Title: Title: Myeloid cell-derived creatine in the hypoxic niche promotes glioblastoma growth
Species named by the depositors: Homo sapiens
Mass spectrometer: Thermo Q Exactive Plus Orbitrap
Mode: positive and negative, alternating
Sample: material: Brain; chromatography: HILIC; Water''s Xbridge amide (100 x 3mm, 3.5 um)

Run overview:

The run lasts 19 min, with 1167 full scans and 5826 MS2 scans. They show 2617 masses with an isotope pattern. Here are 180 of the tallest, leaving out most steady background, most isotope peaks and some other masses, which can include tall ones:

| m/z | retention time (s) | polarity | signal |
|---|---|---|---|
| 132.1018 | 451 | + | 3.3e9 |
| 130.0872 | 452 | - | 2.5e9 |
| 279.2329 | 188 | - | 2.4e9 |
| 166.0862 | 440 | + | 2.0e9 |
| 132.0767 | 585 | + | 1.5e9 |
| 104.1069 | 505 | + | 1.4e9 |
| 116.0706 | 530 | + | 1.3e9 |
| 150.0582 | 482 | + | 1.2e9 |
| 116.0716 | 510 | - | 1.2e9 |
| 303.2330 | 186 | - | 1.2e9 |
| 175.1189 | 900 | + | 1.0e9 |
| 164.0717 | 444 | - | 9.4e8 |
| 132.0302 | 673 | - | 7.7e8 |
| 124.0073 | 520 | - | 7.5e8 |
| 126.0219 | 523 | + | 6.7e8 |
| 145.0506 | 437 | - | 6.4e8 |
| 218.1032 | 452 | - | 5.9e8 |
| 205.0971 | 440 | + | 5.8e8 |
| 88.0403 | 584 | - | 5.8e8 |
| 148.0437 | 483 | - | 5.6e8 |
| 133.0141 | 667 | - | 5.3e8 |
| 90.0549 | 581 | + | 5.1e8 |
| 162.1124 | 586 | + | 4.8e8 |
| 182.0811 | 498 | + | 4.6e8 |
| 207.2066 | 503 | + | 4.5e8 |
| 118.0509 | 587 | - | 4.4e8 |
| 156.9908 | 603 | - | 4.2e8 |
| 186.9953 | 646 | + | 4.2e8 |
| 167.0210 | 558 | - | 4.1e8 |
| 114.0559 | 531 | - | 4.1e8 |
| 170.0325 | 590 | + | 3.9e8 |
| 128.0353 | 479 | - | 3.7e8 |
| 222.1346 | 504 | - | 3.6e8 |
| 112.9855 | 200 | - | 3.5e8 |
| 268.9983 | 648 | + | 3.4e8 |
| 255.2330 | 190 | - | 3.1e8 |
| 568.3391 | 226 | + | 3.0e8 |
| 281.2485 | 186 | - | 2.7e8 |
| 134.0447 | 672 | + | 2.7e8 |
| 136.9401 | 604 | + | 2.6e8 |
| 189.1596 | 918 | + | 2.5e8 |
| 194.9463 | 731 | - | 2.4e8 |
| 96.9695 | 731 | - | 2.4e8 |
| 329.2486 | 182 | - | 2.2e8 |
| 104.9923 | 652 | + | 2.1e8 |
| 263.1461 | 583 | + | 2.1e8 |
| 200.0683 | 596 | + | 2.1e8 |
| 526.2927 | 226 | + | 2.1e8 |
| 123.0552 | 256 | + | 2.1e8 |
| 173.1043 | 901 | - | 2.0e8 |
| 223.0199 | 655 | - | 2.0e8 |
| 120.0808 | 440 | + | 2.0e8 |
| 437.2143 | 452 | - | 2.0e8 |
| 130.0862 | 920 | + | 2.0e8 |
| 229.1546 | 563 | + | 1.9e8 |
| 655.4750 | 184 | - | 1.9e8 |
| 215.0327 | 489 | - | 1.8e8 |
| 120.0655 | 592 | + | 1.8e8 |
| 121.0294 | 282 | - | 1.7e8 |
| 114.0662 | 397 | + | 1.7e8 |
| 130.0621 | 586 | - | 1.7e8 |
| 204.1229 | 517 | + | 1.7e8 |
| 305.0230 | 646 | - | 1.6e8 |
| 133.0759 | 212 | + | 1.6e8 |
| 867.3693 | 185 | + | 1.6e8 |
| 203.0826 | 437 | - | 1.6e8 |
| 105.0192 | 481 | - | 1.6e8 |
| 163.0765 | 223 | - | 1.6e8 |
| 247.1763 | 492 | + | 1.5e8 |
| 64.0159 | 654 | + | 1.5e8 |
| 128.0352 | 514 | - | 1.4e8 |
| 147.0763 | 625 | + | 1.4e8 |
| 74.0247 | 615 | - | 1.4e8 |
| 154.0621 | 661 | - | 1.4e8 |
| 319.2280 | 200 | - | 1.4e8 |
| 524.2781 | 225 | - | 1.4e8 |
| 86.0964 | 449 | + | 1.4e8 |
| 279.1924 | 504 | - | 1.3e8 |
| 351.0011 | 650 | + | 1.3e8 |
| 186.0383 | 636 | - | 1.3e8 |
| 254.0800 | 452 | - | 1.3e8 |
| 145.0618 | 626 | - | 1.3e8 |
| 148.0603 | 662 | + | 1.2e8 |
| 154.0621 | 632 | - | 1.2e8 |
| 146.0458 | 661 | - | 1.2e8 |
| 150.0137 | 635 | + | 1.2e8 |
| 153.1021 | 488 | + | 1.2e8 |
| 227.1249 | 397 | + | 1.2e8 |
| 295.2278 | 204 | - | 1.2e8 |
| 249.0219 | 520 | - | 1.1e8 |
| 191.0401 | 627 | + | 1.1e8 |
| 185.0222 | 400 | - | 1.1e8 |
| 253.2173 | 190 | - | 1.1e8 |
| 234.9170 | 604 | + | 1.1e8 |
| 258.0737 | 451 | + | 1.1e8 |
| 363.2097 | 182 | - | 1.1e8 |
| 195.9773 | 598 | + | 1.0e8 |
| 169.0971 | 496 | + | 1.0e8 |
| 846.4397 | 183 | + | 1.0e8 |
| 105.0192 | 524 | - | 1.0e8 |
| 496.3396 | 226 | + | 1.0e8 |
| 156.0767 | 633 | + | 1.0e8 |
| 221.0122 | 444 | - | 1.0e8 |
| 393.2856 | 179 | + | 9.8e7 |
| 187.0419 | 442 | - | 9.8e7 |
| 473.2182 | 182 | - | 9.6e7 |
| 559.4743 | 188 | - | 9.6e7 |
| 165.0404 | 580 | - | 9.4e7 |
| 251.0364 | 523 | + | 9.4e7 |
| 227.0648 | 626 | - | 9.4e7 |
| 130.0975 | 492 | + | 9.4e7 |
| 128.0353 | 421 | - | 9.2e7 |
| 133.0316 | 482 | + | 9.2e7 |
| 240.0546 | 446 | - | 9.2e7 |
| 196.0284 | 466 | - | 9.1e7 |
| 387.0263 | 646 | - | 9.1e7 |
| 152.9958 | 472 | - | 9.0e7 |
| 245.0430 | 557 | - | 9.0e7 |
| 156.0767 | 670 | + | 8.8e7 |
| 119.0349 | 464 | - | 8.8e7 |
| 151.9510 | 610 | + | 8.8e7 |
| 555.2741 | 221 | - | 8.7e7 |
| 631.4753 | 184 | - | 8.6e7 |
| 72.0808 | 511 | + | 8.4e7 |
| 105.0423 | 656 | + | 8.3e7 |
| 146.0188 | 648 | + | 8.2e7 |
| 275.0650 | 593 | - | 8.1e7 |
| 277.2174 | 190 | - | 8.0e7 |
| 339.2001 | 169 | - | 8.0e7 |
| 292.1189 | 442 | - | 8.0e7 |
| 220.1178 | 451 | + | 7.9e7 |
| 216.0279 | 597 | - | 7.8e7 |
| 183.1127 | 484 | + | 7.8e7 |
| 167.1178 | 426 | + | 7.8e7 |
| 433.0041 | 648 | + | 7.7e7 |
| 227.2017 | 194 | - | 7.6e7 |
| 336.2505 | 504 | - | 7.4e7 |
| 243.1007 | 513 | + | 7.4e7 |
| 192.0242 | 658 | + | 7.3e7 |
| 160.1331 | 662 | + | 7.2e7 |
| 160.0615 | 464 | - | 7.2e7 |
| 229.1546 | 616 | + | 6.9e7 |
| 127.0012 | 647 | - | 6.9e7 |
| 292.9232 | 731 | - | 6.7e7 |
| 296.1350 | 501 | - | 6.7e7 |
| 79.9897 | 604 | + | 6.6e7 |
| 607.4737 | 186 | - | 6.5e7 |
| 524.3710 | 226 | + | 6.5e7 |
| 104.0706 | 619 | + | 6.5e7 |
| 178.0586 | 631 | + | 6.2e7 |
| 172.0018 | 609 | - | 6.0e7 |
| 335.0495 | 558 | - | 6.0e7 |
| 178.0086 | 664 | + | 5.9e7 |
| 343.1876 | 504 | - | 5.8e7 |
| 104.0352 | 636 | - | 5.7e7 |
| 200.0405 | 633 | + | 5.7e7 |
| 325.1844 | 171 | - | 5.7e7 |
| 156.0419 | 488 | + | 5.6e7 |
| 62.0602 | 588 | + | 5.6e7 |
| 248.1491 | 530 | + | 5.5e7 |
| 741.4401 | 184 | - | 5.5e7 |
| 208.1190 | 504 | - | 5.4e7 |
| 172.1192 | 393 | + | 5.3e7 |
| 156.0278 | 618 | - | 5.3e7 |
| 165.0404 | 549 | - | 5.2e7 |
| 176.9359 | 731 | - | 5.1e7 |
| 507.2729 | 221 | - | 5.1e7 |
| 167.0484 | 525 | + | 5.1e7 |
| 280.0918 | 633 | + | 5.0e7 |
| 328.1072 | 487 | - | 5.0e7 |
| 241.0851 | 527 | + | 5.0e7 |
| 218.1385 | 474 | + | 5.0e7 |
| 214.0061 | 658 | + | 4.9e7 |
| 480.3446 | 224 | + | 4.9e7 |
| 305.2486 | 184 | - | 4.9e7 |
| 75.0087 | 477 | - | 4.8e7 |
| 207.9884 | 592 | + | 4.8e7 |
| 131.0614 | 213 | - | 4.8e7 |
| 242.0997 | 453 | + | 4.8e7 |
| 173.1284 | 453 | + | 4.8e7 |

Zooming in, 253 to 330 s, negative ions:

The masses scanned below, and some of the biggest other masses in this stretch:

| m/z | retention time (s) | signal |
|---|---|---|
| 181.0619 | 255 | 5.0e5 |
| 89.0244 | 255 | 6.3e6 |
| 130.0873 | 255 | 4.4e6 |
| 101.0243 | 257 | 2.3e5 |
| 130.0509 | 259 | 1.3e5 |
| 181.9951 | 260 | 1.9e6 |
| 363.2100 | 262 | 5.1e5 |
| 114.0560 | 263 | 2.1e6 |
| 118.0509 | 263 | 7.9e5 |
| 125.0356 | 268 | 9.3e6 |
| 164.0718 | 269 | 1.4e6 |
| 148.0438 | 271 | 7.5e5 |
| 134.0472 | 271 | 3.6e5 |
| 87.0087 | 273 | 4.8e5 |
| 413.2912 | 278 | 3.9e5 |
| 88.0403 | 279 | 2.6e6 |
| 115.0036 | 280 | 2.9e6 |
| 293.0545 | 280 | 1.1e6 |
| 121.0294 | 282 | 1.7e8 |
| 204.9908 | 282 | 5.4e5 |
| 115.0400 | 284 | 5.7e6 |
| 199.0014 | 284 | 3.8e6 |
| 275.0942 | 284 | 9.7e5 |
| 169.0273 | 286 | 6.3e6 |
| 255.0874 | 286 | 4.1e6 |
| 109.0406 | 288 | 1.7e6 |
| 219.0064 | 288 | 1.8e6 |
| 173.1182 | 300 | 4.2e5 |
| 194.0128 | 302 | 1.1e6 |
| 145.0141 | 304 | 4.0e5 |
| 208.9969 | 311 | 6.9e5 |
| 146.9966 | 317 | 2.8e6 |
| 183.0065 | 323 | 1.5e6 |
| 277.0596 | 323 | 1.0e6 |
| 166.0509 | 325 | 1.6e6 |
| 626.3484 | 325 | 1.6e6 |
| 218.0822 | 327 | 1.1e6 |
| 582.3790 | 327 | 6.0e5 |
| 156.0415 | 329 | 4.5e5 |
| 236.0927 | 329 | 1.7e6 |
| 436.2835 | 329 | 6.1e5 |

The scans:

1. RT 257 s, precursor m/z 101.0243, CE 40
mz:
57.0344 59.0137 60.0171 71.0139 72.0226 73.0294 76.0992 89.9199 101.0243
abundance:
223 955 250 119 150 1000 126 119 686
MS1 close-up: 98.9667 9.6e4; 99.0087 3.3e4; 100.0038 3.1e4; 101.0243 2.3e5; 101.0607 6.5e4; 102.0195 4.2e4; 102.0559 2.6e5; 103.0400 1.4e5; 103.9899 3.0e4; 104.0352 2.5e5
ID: Ion formula C4H5O3-; adduct and structure open. (p = 1.00).
Fragment ions: 57.0344 = C3H5O- (loss of CO2); 59.0137 = C2H3O2- (loss of C2H2O); 71.0139 = C3H3O2- (loss of CH2O); 73.0294 = C3H5O2- (loss of CO); 101.0243 = C4H5O3- (precursor)

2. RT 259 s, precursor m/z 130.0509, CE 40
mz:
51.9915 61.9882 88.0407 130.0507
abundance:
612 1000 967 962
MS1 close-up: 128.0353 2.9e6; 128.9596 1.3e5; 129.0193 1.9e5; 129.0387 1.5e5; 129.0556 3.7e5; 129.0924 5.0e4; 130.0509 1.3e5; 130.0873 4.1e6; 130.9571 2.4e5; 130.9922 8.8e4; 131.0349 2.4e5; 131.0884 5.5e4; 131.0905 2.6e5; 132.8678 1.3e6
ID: Ion formula C5H8NO3-; adduct and structure open. (p = 0.93).
Fragment ions: 88.0407 = C3H6NO2- (loss of C2H2O); 130.0507 = C5H8NO3- (precursor)

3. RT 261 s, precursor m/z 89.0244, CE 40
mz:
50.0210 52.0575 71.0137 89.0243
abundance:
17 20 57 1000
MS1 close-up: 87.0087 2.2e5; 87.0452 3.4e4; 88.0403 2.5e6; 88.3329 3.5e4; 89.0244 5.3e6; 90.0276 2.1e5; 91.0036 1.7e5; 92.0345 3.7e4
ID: Ion C3H5O3-, likely [M-H]- of C3H6O3; structure open. (p = 0.98).
Fragment ions: 71.0137 = C3H3O2- (loss of H2O); 89.0243 = C3H5O3- (precursor)

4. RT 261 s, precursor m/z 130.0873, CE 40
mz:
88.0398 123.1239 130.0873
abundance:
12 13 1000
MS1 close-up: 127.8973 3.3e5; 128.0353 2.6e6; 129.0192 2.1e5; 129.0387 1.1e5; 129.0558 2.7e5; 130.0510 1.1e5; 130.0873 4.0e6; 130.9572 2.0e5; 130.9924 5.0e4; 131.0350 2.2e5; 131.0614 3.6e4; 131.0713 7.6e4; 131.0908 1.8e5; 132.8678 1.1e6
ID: Ion formula C6H12NO2-; adduct and structure open. A better scan would help confirm this.

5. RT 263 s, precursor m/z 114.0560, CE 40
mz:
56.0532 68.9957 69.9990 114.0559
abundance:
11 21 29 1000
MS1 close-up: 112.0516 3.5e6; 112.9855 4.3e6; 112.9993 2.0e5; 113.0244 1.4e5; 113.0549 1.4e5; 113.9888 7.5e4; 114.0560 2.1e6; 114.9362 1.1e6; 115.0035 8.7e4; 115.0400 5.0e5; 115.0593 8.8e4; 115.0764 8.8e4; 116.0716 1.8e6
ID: Ion formula probably C5H8NO2-.

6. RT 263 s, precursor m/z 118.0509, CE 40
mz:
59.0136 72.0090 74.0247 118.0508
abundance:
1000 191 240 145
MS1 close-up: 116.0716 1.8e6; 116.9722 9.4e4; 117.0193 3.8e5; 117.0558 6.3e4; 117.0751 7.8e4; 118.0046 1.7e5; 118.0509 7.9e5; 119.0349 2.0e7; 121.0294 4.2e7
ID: Ion C4H8NO3-, likely [M-H]- of C4H9NO3; structure open. (p = 0.95). Class: Carboxylic acids and derivatives.
Ranked candidates for C4H9NO3 [M-H]-: threonine, CC(O)C(N)C(=O)O 0.44; N-hydroxy-N-(2-hydroxyethyl)acetamide, CC(=O)N(O)CCO 0.09; .gamma.-Amino-.beta.-hydroxybutyric acid, NCC(O)CC(=O)O 0.08; N-ethoxy-N-hydroxyacetamide, CCON(O)C(C)=O 0.08; N-hydroxy-N-(1-hydroxyethyl)acetamide, CC(=O)N(O)C(C)O 0.05; none of these 0.26
Fragment ions: 59.0136 = C2H3O2- (loss of C2H5NO); 72.0090 = C2H2NO2- (loss of C2H6O); 74.0247 = C2H4NO2- (loss of C2H4O); 118.0508 = C4H8NO3- (precursor)

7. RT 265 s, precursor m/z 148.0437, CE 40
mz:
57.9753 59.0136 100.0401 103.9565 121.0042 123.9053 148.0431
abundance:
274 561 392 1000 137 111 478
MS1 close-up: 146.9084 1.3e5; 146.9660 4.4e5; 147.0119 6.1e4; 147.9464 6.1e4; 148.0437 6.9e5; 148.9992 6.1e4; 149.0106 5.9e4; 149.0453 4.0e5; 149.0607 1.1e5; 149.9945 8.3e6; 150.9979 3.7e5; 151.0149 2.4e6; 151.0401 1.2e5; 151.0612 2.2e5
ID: Losses from the precursor: CH4S to 100.0401. Fragments with one fitting formula: 100.0401 C4H6NO2-, 59.0136 C2H3O2-.

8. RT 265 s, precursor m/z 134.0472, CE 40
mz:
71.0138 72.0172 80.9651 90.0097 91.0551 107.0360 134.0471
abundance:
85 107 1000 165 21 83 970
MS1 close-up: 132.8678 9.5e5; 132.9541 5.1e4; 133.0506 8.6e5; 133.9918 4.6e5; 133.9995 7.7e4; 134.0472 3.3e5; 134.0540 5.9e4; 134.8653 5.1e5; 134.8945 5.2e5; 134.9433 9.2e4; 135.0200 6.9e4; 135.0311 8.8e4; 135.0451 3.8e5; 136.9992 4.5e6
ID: Ion formula C5H4N5-; adduct and structure open. The spectrum may be mixed.

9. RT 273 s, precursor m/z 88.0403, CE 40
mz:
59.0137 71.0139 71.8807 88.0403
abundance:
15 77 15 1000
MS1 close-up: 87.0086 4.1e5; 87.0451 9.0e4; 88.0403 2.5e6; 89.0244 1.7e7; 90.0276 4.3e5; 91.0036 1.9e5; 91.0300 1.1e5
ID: Ion formula C3H6NO2-; adduct and structure open. (p = 0.99).
Ranked candidates for C3H7NO2 [M-H]-: Alanine, CC(N)C(=O)O 0.07; 1-aminoprop-2-ene-1,2-diol, C=C(O)C(N)O 0.04; Ethyl carbamate, CCOC(N)=O 0.03; beta-Alanine, NCCC(=O)O 0.03; none of these 0.83
Fragment ions: 59.0137 = C2H3O2- (loss of CH3N); 71.0139 = C3H3O2- (loss of NH3); 88.0403 = C3H6NO2- (precursor)

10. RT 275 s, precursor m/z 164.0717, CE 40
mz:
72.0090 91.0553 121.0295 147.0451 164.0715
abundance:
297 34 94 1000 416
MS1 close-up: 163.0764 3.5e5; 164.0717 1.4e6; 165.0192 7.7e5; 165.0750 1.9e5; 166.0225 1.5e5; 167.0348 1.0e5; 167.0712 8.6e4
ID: Tentatively Phenylalanine, NC(Cc1ccccc1)C(=O)O (C9H11NO2, [M-H]-). (p = 0.66). Class: Carboxylic acids and derivatives.
Ranked candidates for C9H11NO2 [M-H]-: Phenylalanine, NC(Cc1ccccc1)C(=O)O 0.66; none of these 0.34
Fragment ions: 72.0090 = C2H2NO2- (loss of C7H8); 121.0295 = C7H5O2- (loss of C2H5N); 147.0451 = C9H7O2- (loss of NH3); 164.0715 = C9H10NO2- (precursor)

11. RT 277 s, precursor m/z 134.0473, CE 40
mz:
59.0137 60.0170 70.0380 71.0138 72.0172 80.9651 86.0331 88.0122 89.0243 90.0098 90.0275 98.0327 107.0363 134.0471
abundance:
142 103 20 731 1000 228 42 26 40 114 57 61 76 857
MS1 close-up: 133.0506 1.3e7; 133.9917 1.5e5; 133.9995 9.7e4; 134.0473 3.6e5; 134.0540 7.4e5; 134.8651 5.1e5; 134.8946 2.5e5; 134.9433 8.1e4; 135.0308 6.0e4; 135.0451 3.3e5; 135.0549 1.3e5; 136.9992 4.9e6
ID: Ion formula C5H4N5-; adduct and structure open. Much of the strong signal is not assigned to this ion. The spectrum may be mixed.

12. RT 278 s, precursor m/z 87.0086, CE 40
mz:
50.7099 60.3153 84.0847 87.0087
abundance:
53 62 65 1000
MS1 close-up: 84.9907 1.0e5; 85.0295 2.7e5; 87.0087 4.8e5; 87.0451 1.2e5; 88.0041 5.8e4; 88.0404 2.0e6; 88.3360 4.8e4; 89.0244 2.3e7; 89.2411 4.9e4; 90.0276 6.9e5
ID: Ion formula probably C3H3O3-. A better scan would help confirm this.

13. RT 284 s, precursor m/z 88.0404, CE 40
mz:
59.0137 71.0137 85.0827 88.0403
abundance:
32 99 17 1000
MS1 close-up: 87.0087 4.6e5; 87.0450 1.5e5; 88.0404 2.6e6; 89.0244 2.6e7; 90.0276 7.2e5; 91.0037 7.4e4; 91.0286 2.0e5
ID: Ion C3H6NO2-, likely [M-H]- of C3H7NO2; structure open. (p = 0.96).
Ranked candidates for C3H7NO2 [M-H]-: Alanine, CC(N)C(=O)O 0.16; beta-Alanine, NCCC(=O)O 0.13; none of these 0.71
Fragment ions: 59.0137 = C2H3O2- (loss of CH3N); 71.0137 = C3H3O2- (loss of NH3); 88.0403 = C3H6NO2- (precursor)

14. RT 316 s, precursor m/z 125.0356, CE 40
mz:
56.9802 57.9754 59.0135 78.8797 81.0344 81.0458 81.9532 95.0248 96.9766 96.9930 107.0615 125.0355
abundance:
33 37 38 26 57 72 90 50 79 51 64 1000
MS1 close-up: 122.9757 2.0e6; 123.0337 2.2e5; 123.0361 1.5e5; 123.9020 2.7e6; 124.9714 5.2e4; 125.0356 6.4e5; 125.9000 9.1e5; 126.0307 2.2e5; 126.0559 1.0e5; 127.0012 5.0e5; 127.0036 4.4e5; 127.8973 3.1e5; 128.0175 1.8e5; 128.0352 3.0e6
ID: Ion C5H5N2O2-, likely [M-H]- of C5H6N2O2; structure open.

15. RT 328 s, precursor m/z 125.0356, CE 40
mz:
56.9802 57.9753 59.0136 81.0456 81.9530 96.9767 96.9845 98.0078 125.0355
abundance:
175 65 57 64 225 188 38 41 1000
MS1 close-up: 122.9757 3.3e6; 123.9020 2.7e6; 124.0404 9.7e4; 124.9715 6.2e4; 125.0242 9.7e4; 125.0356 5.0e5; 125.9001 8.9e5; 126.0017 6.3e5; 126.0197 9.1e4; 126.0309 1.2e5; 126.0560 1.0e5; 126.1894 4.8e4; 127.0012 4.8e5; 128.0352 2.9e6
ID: Ion formula probably C5H5N2O2-. A better scan would help confirm this.

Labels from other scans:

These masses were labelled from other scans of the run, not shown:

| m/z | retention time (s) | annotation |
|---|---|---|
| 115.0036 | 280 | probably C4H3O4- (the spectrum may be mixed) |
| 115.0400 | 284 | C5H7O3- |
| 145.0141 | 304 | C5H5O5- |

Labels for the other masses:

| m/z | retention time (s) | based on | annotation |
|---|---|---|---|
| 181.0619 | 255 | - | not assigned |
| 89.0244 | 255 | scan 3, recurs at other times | probably C3H6O3 [M-H]- (perhaps background, or a peak's tail) |
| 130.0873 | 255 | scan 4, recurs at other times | probably C6H12NO2- (perhaps background, or a peak's tail) |
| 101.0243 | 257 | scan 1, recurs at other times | C4H5O3- (perhaps background, or a peak's tail) |
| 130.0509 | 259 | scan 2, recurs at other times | C5H8NO3- (perhaps background, or a peak's tail) |
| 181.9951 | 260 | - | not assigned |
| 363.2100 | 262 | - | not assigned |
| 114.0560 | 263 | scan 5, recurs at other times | tentatively C5H8NO2- (perhaps background, or a peak's tail) |
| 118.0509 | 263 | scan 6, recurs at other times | probably C4H9NO3 [M-H]- (perhaps background, or a peak's tail) |
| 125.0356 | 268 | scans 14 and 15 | probably C5H6N2O2 [M-H]- |
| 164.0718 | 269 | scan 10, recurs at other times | tentatively Phenylalanine, C9H11NO2 [M-H]- (perhaps background, or a peak's tail) |
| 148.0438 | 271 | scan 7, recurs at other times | not assigned (perhaps background, or a peak's tail) |
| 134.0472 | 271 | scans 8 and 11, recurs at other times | probably C5H4N5- (the spectrum may be mixed) (perhaps background, or a peak's tail) |
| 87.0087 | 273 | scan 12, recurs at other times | tentatively C3H3O3- (perhaps background, or a peak's tail) |
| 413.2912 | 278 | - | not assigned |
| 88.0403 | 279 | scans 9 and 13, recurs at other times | probably C3H7NO2 [M-H]- (perhaps background, or a peak's tail) |
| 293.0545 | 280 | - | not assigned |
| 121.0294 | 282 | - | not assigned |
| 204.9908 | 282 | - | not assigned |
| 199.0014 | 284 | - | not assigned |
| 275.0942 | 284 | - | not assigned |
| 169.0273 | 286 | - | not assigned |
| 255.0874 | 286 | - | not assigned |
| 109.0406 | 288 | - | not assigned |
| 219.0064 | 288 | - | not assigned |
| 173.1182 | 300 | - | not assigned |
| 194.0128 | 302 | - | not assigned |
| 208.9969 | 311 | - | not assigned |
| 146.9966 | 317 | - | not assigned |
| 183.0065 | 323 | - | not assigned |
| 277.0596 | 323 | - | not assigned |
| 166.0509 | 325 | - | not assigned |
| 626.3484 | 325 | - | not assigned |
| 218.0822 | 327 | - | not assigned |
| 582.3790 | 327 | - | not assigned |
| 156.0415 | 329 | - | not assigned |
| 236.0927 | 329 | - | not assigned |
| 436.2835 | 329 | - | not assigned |